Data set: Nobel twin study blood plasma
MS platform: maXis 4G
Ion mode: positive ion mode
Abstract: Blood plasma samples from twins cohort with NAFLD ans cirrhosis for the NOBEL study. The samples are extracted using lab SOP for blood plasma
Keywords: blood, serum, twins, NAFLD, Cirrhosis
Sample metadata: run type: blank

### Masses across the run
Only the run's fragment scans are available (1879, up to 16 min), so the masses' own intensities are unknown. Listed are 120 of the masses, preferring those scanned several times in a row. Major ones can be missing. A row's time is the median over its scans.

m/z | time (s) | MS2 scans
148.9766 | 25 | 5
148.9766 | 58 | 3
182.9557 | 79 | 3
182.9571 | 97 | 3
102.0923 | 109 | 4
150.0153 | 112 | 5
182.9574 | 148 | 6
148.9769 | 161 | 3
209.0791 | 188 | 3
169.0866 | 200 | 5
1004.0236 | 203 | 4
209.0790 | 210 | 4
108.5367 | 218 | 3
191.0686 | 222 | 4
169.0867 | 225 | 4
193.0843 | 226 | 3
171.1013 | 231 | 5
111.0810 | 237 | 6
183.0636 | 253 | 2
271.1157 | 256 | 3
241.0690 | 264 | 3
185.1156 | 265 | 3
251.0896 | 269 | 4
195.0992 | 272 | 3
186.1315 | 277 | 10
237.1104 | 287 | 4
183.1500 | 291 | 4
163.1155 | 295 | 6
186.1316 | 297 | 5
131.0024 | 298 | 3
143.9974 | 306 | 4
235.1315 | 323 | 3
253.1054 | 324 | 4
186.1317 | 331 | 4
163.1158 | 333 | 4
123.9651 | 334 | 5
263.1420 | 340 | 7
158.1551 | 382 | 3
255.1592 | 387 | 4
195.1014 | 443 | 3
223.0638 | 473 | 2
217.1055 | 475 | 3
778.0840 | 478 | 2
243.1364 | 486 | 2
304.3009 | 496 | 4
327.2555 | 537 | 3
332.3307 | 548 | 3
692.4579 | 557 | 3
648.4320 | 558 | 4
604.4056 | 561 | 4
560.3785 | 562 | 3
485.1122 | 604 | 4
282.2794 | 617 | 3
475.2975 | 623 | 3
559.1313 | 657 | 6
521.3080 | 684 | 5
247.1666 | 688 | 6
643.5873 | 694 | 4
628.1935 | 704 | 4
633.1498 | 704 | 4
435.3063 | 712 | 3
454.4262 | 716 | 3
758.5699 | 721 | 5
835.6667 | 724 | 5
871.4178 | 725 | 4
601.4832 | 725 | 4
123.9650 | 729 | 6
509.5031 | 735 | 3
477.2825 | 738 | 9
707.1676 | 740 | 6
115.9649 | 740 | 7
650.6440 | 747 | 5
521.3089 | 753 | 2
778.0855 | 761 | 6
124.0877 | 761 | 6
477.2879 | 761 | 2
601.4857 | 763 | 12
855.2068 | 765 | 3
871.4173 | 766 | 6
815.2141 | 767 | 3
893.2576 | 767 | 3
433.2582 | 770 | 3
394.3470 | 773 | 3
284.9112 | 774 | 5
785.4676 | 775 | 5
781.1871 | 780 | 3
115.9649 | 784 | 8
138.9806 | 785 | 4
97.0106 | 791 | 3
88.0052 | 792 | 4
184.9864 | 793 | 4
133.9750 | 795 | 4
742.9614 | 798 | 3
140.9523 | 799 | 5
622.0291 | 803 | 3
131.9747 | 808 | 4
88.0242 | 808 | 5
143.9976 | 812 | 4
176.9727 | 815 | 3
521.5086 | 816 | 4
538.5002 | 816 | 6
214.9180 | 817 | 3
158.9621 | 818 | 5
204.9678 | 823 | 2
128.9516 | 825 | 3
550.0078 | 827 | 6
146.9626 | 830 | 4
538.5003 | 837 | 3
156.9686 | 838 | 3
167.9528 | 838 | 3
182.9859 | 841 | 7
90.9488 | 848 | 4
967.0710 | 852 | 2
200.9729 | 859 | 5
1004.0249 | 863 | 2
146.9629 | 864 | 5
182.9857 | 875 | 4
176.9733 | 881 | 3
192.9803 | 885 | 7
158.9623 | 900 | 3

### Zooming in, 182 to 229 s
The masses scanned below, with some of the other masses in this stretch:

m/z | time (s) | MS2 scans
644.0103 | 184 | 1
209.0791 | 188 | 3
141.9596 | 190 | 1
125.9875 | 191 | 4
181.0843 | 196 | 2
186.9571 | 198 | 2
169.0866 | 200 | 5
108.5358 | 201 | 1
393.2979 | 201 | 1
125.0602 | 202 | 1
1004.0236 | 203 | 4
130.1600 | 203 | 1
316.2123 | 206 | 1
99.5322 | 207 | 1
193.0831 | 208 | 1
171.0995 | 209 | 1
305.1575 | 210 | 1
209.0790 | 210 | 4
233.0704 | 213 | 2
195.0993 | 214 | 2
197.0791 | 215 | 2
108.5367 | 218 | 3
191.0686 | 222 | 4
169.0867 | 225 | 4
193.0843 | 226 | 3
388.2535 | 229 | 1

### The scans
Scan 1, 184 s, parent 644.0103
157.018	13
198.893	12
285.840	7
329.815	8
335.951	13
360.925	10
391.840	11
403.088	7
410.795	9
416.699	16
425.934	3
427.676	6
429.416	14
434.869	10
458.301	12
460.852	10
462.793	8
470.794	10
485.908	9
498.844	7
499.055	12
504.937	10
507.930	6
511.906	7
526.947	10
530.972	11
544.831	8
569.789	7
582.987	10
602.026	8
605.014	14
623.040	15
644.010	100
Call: Likely inorganic or metal-containing ion. (p = 0.65)

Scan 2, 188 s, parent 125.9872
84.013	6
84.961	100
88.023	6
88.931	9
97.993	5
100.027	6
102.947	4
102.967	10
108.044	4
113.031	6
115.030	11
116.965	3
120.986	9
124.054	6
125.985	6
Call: Likely inorganic or metal-containing ion. (p = 0.80)

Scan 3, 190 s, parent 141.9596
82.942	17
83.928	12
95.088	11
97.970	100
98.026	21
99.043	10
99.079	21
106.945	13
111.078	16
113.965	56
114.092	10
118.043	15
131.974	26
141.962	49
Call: Neutral losses: CO to 113.965, CO2 to 97.970. No confident formula. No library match.

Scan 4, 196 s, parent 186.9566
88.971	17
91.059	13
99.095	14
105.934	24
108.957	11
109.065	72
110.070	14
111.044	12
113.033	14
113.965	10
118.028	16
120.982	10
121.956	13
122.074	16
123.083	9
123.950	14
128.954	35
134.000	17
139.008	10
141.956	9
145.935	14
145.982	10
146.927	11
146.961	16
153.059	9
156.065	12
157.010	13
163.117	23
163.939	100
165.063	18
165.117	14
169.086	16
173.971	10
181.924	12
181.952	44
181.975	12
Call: Likely inorganic or metal-containing ion. This scan alone may not settle the call. (p = 0.78)

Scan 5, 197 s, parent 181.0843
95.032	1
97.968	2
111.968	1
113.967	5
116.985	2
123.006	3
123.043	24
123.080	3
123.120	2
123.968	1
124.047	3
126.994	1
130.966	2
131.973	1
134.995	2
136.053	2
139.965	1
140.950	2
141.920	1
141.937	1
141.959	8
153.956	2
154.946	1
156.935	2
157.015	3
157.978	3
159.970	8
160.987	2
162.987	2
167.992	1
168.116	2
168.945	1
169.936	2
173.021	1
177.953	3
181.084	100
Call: Likely inorganic or metal-containing ion. This scan alone may not settle the call. (p = 0.77)

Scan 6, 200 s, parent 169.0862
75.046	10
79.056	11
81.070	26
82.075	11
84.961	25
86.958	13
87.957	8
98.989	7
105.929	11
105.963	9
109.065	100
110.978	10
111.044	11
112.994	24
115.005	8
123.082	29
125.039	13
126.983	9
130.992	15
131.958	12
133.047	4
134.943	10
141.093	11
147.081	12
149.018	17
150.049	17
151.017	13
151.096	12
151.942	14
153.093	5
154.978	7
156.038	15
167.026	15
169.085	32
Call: Composition C9H13O3+; not identified further. Some main peaks are unassigned, so the spectrum may be mixed.

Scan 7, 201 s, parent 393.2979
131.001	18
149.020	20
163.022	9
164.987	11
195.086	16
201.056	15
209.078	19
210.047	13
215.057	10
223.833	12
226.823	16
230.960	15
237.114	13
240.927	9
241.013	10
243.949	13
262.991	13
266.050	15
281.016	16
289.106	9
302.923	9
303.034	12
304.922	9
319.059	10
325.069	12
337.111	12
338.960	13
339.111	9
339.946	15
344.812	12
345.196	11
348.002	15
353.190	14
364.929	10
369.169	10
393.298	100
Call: Best ion formula, uncertain: C22H42NaO4+. Some main peaks are unassigned, so the spectrum may be mixed.

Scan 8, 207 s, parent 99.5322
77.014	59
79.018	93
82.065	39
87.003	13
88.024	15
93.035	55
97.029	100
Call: No confident formula. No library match.

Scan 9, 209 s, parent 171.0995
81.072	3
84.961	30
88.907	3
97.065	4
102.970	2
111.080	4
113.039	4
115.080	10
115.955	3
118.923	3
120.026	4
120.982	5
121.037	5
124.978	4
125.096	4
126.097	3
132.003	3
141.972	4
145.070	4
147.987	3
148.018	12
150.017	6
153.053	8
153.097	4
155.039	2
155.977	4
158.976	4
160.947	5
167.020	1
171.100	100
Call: No confident formula. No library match.

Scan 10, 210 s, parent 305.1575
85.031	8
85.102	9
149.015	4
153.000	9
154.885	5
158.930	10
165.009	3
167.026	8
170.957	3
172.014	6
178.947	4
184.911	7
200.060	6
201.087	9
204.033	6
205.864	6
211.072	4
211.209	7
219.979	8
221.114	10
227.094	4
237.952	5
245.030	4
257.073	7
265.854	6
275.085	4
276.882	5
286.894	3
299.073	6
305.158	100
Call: Best ion formula, uncertain: C12H26NaO7+. Another ion of the same compound would help confirm this.

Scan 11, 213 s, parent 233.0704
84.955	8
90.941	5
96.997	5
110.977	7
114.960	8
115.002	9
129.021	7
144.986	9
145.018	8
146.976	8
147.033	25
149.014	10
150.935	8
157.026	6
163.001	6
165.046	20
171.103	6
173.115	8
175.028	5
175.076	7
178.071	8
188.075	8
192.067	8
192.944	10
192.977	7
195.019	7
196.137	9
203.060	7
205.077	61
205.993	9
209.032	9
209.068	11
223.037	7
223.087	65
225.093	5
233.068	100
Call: Neutral losses: CH2O to 203.060. No confident formula. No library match.

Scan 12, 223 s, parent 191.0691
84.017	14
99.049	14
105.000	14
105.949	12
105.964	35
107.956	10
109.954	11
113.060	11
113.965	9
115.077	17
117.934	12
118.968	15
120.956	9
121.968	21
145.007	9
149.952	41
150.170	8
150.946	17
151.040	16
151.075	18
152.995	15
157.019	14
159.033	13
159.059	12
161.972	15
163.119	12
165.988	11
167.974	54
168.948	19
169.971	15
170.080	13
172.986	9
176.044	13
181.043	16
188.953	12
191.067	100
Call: No confident formula. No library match.

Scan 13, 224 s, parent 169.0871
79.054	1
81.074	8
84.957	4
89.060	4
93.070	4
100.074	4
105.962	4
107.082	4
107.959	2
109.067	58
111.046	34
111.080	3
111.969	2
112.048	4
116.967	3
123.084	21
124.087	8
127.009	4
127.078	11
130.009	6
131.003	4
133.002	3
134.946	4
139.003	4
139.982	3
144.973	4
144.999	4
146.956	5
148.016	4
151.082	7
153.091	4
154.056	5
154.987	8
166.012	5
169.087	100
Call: Neutral losses: C2H4O2 to 109.067. No confident formula. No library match.

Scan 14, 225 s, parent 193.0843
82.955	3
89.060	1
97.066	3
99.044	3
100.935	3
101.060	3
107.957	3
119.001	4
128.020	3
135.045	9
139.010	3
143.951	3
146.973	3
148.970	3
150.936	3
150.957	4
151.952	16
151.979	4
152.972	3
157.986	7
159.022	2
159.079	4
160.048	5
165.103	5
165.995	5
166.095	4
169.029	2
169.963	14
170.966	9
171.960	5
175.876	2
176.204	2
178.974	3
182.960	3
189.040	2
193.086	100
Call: Likely inorganic or metal-containing ion. This scan alone may not settle the call. (p = 0.78)

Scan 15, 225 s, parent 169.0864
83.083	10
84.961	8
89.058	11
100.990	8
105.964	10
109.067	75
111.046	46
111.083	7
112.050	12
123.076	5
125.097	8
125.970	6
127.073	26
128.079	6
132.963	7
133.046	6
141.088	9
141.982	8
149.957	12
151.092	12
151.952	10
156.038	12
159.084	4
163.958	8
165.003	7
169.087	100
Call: Best ion formula, uncertain: C9H13O3+. Some main peaks are unassigned, so the spectrum may be mixed.

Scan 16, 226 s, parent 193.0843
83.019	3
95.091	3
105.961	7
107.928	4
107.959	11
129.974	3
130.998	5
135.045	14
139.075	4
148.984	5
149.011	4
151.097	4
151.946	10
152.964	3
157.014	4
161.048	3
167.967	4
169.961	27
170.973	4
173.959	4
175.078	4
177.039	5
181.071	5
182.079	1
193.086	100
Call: Likely inorganic or metal-containing ion. This scan alone may not settle the call. (p = 0.78)

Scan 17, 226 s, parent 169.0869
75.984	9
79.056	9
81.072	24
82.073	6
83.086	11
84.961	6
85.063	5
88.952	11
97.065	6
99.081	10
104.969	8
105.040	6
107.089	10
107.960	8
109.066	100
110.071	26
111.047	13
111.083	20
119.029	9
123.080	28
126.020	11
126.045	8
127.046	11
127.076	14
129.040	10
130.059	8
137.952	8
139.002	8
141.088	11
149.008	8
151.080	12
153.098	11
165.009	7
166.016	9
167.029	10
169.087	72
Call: Composition C9H13O3+; not identified further. This scan alone may not settle the call.

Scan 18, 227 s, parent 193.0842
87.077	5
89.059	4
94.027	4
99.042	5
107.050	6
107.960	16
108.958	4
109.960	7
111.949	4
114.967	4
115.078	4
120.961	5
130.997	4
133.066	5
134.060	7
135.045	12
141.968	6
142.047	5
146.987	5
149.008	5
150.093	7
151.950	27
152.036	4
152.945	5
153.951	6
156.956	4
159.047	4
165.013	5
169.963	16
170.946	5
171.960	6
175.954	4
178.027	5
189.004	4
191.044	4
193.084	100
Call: Likely inorganic or metal-containing ion. This scan alone may not settle the call. (p = 0.78)

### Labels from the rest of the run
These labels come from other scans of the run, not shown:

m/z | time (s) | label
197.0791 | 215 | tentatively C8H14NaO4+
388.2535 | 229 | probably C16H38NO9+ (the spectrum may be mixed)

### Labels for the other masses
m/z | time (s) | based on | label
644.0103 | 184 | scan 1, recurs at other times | probably an inorganic or metal-containing ion (perhaps background, or a peak's tail)
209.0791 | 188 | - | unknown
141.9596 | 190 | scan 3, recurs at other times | unknown (perhaps background, or a peak's tail)
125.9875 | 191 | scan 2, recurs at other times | probably an inorganic or metal-containing ion (perhaps background, or a peak's tail)
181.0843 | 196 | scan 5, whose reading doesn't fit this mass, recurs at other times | unknown (perhaps background, or a peak's tail)
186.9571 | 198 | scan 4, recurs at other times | probably an inorganic or metal-containing ion (perhaps background, or a peak's tail)
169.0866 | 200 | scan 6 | probably C9H13O3+ (the spectrum may be mixed)
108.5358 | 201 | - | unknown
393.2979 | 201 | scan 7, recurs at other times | tentatively C22H42NaO4+ (the spectrum may be mixed) (perhaps background, or a peak's tail)
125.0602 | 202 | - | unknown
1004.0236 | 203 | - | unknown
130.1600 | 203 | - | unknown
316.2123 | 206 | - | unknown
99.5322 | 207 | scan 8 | unknown
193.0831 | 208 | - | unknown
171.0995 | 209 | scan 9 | unknown
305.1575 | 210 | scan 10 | tentatively C12H26NaO7+
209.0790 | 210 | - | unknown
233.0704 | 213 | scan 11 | unknown
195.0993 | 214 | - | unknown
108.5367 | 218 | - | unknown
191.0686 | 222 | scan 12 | unknown
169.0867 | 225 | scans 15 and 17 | tentatively C9H13O3+ (the spectrum may be mixed)
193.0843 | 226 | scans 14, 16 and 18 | probably an inorganic or metal-containing ion